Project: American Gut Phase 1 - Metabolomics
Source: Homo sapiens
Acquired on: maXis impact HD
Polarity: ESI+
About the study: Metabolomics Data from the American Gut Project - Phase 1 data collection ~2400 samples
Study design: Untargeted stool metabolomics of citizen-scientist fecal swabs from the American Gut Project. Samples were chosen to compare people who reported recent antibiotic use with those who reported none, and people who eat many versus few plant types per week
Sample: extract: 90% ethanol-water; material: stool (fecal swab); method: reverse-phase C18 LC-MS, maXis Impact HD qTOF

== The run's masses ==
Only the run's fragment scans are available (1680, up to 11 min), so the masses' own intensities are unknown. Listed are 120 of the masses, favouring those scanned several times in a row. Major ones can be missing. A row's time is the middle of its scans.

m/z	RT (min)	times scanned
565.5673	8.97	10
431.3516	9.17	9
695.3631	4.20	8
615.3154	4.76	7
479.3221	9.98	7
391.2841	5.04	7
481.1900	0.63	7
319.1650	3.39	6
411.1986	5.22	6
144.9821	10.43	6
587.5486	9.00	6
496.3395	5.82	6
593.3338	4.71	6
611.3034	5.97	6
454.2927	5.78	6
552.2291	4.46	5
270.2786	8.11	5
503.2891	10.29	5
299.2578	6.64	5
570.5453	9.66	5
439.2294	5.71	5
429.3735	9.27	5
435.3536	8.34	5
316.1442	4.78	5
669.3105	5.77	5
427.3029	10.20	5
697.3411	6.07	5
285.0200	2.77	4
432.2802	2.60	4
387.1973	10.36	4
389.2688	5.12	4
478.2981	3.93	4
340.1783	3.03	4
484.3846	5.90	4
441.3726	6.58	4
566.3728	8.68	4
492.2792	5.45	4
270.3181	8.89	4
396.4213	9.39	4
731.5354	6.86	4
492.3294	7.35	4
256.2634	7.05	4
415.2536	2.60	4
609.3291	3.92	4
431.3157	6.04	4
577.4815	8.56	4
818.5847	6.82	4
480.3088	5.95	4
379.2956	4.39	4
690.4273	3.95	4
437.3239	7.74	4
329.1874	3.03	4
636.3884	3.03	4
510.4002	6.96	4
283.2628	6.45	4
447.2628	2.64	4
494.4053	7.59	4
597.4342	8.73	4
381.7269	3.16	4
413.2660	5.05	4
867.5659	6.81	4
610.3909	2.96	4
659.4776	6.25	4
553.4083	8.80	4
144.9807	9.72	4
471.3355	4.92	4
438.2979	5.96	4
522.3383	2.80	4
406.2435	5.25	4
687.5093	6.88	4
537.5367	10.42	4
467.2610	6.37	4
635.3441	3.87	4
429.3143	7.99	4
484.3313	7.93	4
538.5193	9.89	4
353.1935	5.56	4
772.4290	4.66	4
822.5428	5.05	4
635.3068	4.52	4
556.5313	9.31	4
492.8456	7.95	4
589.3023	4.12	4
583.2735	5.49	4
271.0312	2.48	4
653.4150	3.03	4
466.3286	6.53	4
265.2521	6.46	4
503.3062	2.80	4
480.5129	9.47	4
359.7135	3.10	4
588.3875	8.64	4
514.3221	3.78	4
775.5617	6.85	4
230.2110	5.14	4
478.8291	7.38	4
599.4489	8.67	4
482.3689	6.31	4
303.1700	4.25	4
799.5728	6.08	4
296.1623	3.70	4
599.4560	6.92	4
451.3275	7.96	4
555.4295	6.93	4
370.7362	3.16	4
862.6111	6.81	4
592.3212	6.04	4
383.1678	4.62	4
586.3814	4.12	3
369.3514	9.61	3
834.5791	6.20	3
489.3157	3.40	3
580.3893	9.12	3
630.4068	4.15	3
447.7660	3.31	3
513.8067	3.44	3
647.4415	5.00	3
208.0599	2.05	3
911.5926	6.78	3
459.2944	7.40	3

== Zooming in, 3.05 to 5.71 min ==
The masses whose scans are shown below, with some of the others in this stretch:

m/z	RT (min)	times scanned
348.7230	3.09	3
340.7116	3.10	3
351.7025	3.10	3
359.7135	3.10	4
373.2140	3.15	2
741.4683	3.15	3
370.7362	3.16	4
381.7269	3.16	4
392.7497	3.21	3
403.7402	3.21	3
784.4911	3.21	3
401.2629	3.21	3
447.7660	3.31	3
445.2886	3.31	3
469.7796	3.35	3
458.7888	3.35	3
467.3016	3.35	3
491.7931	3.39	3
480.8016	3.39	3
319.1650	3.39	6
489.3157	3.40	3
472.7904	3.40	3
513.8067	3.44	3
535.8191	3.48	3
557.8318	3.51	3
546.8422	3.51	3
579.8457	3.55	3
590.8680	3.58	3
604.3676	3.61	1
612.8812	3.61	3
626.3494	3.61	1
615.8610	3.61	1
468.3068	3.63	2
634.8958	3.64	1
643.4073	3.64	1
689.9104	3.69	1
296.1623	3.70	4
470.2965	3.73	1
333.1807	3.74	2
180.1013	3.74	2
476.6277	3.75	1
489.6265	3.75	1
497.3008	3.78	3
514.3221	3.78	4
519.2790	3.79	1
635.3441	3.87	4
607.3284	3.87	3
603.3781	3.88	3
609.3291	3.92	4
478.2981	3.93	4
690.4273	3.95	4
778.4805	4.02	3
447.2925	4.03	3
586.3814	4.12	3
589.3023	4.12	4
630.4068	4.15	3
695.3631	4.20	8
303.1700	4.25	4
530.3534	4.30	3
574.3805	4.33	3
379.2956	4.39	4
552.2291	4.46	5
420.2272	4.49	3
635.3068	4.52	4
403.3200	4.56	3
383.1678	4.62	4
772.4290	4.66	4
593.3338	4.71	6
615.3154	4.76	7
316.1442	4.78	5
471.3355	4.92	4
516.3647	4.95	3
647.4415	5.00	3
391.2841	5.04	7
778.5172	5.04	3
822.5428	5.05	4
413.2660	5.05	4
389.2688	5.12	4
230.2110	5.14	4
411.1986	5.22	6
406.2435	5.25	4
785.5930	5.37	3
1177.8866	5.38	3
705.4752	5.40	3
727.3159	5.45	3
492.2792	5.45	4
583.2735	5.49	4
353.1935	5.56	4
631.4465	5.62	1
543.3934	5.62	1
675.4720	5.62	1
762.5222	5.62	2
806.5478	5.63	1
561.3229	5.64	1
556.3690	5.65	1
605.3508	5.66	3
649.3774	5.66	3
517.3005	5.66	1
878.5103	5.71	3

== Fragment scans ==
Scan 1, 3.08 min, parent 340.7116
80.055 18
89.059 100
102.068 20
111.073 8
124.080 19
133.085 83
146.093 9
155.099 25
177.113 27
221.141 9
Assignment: Low-mass fragments fit 89.059 C4H9O2+. Commonly read as 89.059 (polyethylene glycol unit), though other structures fit.

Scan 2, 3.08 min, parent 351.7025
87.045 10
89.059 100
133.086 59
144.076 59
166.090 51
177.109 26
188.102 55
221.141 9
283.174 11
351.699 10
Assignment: Low-mass fragments fit 144.076 C5H10N3O2+, 133.086 C6H13O3+, 89.059 C4H9O2+. Commonly read as 133.086 (polyethylene glycol unit), 89.059 (polyethylene glycol unit), though other structures fit.

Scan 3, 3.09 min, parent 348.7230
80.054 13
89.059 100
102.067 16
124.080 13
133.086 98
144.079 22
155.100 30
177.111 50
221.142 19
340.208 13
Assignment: Low-mass fragments fit 89.059 C4H9O2+. Commonly read as 89.059 (polyethylene glycol unit), though other structures fit.

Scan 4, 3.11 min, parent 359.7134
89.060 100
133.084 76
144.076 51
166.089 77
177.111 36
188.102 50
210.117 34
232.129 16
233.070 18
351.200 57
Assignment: Low-mass fragments fit 144.076 C5H10N3O2+, 89.060 C4H9O2+. Commonly read as 89.060 (polyethylene glycol unit), though other structures fit.

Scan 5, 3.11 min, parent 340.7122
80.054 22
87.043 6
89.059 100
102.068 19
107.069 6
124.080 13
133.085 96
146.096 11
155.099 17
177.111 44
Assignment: Low-mass fragments fit 107.069 C4H11O3+, 89.059 C4H9O2+, 87.043 C4H7O2+. Commonly read as 89.059 (polyethylene glycol unit), though other structures fit.

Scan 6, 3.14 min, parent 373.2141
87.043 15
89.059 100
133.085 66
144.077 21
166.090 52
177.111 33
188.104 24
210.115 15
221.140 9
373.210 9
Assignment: Likely magnesium adduct ion: MgC11H33N4O8+. Confidence 0.58.

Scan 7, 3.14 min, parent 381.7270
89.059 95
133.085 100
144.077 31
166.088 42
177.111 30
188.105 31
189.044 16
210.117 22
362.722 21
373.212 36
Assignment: Low-mass fragments fit 89.059 C4H9O2+. Commonly read as 89.059 (polyethylene glycol unit), though other structures fit.

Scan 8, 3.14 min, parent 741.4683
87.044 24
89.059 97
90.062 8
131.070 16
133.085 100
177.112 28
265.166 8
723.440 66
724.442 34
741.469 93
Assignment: Precursor loses NH3 to 724.442. Low-mass fragments fit 131.070 C6H11O3+, 89.059 C4H9O2+, 87.044 C4H7O2+. Commonly read as 89.059 (polyethylene glycol unit), though other structures fit.

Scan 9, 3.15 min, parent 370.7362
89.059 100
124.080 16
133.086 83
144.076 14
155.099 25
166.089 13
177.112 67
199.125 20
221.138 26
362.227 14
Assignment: Low-mass fragments fit 133.086 C6H13O3+, 89.059 C4H9O2+. Commonly read as 133.086 (polyethylene glycol unit), 89.059 (polyethylene glycol unit), though other structures fit.

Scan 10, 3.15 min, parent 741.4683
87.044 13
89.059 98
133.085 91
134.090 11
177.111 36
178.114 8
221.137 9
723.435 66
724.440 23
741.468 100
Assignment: Low-mass fragments fit 89.059 C4H9O2+, 87.044 C4H7O2+. Commonly read as 89.059 (polyethylene glycol unit), though other structures fit.

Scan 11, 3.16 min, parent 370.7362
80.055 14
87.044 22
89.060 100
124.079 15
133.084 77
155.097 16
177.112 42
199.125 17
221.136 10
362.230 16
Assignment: Low-mass fragments fit 89.060 C4H9O2+, 87.044 C4H7O2+. Commonly read as 89.060 (polyethylene glycol unit), though other structures fit.

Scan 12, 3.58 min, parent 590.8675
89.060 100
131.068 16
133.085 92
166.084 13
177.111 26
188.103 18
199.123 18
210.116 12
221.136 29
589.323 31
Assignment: Low-mass fragments fit 89.060 C4H9O2+. Commonly read as 89.060 (polyethylene glycol unit), though other structures fit.

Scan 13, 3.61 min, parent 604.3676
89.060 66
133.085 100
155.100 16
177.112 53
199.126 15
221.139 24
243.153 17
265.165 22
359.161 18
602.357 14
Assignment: Ion formula probably C30H54NO11+. This scan alone may not settle the call. Confidence 0.85.
Annotated peaks: 89.060 = C4H9O2+; 133.085 = C6H13O3+; 177.112 = C8H17O4+; 221.139 = C10H21O5+; 265.165 = C12H25O6+

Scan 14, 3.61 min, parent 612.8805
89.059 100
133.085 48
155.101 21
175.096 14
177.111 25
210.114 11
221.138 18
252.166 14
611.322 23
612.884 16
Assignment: Low-mass fragments fit 89.059 C4H9O2+. Commonly read as 89.059 (polyethylene glycol unit), though other structures fit.

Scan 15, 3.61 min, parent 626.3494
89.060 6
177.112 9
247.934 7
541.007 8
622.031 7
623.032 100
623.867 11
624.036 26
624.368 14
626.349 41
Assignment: Ion formula probably C30H53NNaO11+. Another ion of the same compound would help confirm this. Some main peaks are unassigned, so the spectrum may be mixed.

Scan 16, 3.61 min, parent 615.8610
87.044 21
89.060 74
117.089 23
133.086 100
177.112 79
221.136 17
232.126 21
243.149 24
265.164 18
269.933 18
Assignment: Low-mass fragments fit 133.086 C6H13O3+, 89.060 C4H9O2+, 87.044 C4H7O2+. Commonly read as 133.086 (polyethylene glycol unit), 89.060 (polyethylene glycol unit), though other structures fit.

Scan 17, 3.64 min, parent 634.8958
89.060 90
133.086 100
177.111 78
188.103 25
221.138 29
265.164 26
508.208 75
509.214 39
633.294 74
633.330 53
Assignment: Low-mass fragments fit 133.086 C6H13O3+, 89.060 C4H9O2+. Commonly read as 133.086 (polyethylene glycol unit), 89.060 (polyethylene glycol unit), though other structures fit.

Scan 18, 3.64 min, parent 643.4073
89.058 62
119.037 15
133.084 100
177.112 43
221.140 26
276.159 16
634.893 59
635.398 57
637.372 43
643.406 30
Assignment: Ion formula probably C34H59O11+. This scan alone may not settle the call.

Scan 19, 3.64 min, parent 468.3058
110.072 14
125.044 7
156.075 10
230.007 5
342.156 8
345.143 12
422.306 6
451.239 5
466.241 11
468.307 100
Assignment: Ion formula probably C24H42N3O6+. This scan alone may not settle the call.

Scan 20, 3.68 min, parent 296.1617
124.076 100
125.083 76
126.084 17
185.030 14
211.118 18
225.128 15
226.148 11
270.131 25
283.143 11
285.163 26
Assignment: Low-mass fragments fit 124.076 C7H10NO+.

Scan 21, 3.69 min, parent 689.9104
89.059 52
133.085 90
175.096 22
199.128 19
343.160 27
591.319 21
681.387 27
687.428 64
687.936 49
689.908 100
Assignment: Low-mass fragments fit 89.059 C4H9O2+. Commonly read as 89.059 (polyethylene glycol unit), though other structures fit.

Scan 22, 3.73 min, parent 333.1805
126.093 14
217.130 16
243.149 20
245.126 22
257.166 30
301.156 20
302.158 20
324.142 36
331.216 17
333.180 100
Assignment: Ion formula probably C18H25N2O4+. This scan alone may not settle the call.

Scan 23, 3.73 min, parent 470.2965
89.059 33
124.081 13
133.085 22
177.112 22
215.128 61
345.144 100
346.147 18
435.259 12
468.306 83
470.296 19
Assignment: The ion is C21H44NO10+. This scan alone may not settle the call. Some main peaks are unassigned, so the spectrum may be mixed.

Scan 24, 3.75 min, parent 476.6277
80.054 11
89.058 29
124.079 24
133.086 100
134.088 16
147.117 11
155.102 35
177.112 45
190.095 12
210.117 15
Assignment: Low-mass fragments fit 147.117 C11H15+.

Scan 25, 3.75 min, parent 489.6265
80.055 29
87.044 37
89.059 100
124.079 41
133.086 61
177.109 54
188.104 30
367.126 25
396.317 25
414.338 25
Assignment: Low-mass fragments fit 133.086 C6H13O3+, 89.059 C4H9O2+, 87.044 C4H7O2+. Commonly read as 133.086 (polyethylene glycol unit), 89.059 (polyethylene glycol unit), though other structures fit.

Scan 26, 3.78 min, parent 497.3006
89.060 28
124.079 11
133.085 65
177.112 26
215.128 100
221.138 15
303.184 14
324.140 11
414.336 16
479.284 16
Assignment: Low-mass fragments fit 89.060 C4H9O2+. Commonly read as 89.060 (polyethylene glycol unit), though other structures fit.

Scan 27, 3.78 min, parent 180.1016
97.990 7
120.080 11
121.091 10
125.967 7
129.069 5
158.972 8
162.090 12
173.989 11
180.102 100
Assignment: Ion C10H14NO2+, likely [M+H]+ of C10H13NO2; structure open.

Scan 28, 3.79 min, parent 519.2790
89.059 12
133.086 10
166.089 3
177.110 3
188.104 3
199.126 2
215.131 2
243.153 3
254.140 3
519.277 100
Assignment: Ion formula probably C25H43O11+. This scan alone may not settle the call. Confidence 0.90.
Annotated peaks: 89.059 = C4H9O2+; 133.086 = C6H13O3+; 519.277 = C25H43O11+ (precursor)
Chance of each structure for C25H42O11 [M+H]+: 17% O=Cc1ccc(OCCOCCOCCOCCOCCOCCOCCOCCOCCO)cc1; 83% none of these

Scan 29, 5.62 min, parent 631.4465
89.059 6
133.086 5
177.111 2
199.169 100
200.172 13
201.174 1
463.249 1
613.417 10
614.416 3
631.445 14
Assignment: Low-mass fragments fit 89.059 C4H9O2+. Formula candidates: C40H59N2O4+ 0.14.

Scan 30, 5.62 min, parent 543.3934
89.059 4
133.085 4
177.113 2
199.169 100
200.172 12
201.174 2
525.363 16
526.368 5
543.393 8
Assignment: [2M+H]+ of C18H25NO; a weak lead is 2-Nonylquinolin-4(1h)-One, CCCCCCCCCc1cc(=O)c2ccccc2[nH]1 or something close to it. Another ion of the same compound would help confirm this. Confidence 0.53.
Annotated peaks: 199.169 = C12H23O2+; 543.393 = C36H51N2O2+ (precursor)

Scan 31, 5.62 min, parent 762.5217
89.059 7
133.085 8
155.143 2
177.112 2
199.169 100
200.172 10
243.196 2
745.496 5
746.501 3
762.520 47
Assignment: [M+NH4]+ of C36H72O15, probably CCCCCCCCCC(=O)OCCOCCOCCOCCOCCOCCOCCOCCOCCOCCOCCOCCOCCO. Confidence 0.73.
Annotated peaks: 89.059 = C4H9O2+ (*CCOCCO); 133.085 = C6H13O3+ (*CCOCCOCCO); 199.169 = C12H23O2+ (*CCOC(=O)CCCCCCCCC); 745.496 = C36H73O15+ (NH3 lost); 762.520 = C36H76NO15+ (precursor)
Chance of each structure for C36H72O15 [M+NH4]+: 73% CCCCCCCCCC(=O)OCCOCCOCCOCCOCCOCCOCCOCCOCCOCCOCCOCCOCCO; 27% none of these

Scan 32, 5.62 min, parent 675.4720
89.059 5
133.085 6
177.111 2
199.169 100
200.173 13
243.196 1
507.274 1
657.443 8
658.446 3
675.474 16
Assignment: [M+NH4]+ of C32H64O13; best candidate, uncertain: CCCCCCCCCC(=O)OCCOCCOCCOCCOCCOCCOCCOCCOCCOCCOCCO. Confidence 0.65. Likely class: Fatty Acyls. What was isolated is the M+1 isotope of that ion.

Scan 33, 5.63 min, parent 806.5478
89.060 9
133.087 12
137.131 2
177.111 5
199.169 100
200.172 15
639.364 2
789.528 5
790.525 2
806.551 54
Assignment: [M+NH4]+ of C38H76O16, probably CCCCCCCCCC(=O)OCCOCCOCCOCCOCCOCCOCCOCCOCCOCCOCCOCCOCCOCCO. Confidence 0.71. Likely class: Fatty Acyls.
Annotated peaks: 89.060 = C4H9O2+ (*CCOCCO); 177.111 = C8H17O4+ (*CCOCCOCCOCCO); 199.169 = C12H23O2+ (*CCOC(=O)CCCCCCCCC); 806.551 = C38H80NO16+ (precursor)
Chance of each structure for C38H76O16 [M+NH4]+: 71% CCCCCCCCCC(=O)OCCOCCOCCOCCOCCOCCOCCOCCOCCOCCOCCOCCOCCOCCO; 29% none of these

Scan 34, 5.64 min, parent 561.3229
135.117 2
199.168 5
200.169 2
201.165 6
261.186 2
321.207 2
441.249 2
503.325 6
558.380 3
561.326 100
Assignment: The ion is C26H50NaO11+. This scan alone may not settle the call.

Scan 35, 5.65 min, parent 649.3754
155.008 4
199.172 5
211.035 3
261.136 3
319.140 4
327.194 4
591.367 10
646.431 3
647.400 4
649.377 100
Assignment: Ion formula probably C30H58NaO13+. This scan alone may not settle the call.

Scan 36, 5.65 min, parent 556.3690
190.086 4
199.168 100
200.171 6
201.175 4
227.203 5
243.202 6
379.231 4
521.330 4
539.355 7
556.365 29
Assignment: Ion formula probably C26H54NO11+. Confidence 0.59. Likely class: Carboxylic acids and derivatives.
Annotated peaks: 199.168 = C12H23O2+; 521.330 = C26H49O10+ (H2O + NH3 lost); 556.365 = C26H54NO11+ (precursor)

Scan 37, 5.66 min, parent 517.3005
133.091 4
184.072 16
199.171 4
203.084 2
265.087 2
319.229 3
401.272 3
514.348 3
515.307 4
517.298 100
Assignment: Not annotated.

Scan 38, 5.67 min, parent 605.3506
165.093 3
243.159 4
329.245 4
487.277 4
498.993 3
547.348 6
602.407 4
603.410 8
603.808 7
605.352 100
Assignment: Ion formula probably C28H54NaO12+. This scan alone may not settle the call.

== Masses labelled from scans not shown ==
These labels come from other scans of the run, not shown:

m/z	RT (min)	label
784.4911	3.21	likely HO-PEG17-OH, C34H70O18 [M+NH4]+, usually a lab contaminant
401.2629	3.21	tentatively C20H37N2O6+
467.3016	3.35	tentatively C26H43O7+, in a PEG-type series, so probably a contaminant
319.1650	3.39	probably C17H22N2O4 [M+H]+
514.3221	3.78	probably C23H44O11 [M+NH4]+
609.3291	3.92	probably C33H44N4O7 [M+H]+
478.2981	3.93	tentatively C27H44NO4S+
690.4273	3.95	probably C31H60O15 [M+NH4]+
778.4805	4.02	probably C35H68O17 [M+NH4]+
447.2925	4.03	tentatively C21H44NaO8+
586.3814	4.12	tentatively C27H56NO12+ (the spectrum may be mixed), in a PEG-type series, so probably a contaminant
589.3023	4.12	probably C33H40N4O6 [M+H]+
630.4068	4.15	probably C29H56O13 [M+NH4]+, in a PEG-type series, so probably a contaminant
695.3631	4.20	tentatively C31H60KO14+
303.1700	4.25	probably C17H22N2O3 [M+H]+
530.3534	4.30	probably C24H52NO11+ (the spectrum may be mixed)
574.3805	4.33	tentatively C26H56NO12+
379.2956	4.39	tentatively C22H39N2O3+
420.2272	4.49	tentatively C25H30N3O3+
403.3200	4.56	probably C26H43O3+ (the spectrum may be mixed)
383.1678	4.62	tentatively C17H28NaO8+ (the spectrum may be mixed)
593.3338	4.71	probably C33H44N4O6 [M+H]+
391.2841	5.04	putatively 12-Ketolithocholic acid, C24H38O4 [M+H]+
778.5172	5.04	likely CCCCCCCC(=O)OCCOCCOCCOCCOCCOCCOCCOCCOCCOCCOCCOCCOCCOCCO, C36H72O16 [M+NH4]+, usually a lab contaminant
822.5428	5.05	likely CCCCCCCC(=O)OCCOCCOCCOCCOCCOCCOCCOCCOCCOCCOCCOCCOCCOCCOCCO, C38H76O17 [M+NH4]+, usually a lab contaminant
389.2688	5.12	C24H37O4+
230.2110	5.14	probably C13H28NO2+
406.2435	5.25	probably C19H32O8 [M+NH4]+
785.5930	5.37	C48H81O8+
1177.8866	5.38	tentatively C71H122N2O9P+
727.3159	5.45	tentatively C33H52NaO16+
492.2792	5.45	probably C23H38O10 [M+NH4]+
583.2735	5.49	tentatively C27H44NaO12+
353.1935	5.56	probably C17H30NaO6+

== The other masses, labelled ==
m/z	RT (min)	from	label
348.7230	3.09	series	likely an ethoxylated polymer, in a series 44.026 Da apart in neutral mass
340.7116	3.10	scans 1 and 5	unlabelled
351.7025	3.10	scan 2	unlabelled
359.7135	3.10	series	likely an ethoxylated polymer, in a series 44.026 Da apart in neutral mass
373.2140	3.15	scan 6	probably a magnesium adduct ion
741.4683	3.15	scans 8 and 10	unlabelled
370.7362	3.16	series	likely an ethoxylated polymer, in a series 44.026 Da apart in neutral mass
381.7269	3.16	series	likely an ethoxylated polymer, in a series 44.026 Da apart in neutral mass
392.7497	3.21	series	likely an ethoxylated polymer, in a series 44.026 Da apart in neutral mass
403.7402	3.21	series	likely an ethoxylated polymer, in a series 44.026 Da apart in neutral mass
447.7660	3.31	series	likely an ethoxylated polymer, in a series 44.026 Da apart in neutral mass
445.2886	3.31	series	likely an ethoxylated polymer, in a series 44.026 Da apart in neutral mass
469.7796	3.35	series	likely an ethoxylated polymer, in a series 44.026 Da apart in neutral mass
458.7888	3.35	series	likely an ethoxylated polymer, in a series 44.026 Da apart in neutral mass
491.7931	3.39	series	likely an ethoxylated polymer, in a series 44.026 Da apart in neutral mass
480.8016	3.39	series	likely an ethoxylated polymer, in a series 44.026 Da apart in neutral mass
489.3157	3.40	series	likely an ethoxylated polymer, in a series 44.026 Da apart in neutral mass
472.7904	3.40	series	likely an ethoxylated polymer, in a series 44.026 Da apart in neutral mass
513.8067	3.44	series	likely an ethoxylated polymer, in a series 44.026 Da apart in neutral mass
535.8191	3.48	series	likely an ethoxylated polymer, in a series 44.026 Da apart in neutral mass
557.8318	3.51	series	likely an ethoxylated polymer, in a series 44.026 Da apart in neutral mass
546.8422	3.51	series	likely an ethoxylated polymer, in a series 44.026 Da apart in neutral mass
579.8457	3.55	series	likely an ethoxylated polymer, in a series 44.026 Da apart in neutral mass
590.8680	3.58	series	likely an ethoxylated polymer, in a series 44.026 Da apart in neutral mass
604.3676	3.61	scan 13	tentatively C30H54NO11+
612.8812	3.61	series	likely an ethoxylated polymer, in a series 44.026 Da apart in neutral mass
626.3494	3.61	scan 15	tentatively C30H53NNaO11+ (the spectrum may be mixed)
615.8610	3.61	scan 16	unlabelled
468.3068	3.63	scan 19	tentatively C24H42N3O6+
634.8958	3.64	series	likely an ethoxylated polymer, in a series 44.026 Da apart in neutral mass
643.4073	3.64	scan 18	tentatively C34H59O11+, in a PEG-type series, so probably a contaminant
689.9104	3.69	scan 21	unlabelled
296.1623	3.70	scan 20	unlabelled
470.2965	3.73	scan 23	probably C21H44NO10+ (the spectrum may be mixed)
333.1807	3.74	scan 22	tentatively C18H25N2O4+
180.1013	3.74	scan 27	probably C10H13NO2 [M+H]+
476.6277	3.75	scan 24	unlabelled
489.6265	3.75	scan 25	unlabelled
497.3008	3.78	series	likely an ethoxylated polymer, in a series 44.026 Da apart in neutral mass
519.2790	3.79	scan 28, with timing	tentatively C25H43O11+, though it may just be [M+Na]+ of the molecule that gives 514.3221 (C23H44O11)
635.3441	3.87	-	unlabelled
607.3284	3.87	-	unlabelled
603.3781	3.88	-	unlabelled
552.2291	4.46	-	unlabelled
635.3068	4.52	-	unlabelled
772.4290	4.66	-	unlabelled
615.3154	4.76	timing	probably [M+Na]+ of the molecule that gives 593.3338 (C33H44N4O6)
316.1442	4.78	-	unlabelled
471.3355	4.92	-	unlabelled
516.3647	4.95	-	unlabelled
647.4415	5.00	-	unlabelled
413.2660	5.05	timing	probably [M+Na]+ of the molecule that gives 391.2841 (putatively 12-Ketolithocholic acid)
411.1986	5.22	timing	probably [M+Na]+ of the molecule that gives 406.2435 (C19H32O8)
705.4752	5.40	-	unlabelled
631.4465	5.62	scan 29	unlabelled
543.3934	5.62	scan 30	tentatively 2-Nonylquinolin-4(1h)-One or an isomer, C18H25NO [2M+H]+
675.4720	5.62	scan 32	perhaps an isotope peak of C32H68NO13+
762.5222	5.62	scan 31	likely CCCCCCCCCC(=O)OCCOCCOCCOCCOCCOCCOCCOCCOCCOCCOCCOCCOCCO, C36H72O15 [M+NH4]+, usually a lab contaminant
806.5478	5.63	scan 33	likely CCCCCCCCCC(=O)OCCOCCOCCOCCOCCOCCOCCOCCOCCOCCOCCOCCOCCOCCO, C38H76O16 [M+NH4]+, usually a lab contaminant
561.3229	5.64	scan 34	probably C26H50NaO11+, in a PEG-type series, so probably a contaminant
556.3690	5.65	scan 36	tentatively C26H54NO11+
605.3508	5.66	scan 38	tentatively C28H54NaO12+, in a PEG-type series, so probably a contaminant
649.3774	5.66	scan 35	tentatively C30H58NaO13+, in a PEG-type series, so probably a contaminant
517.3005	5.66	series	likely an ethoxylated polymer, in a series 44.026 Da apart in neutral mass
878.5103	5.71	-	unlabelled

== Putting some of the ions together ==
- At 4.71 min, 2 masses probably come from one molecule, C33H44N4O6: 593.3338 [M+H]+ and 615.3154 [M+Na]+.
- At 5.04 min, 2 masses probably come from one molecule, putatively 12-Ketolithocholic acid (C24H38O4): 391.2841 [M+H]+ and 413.2660 [M+Na]+.
- At 5.25 min, 2 masses probably come from one molecule, C19H32O8: 406.2435 [M+NH4]+ and 411.1986 [M+Na]+.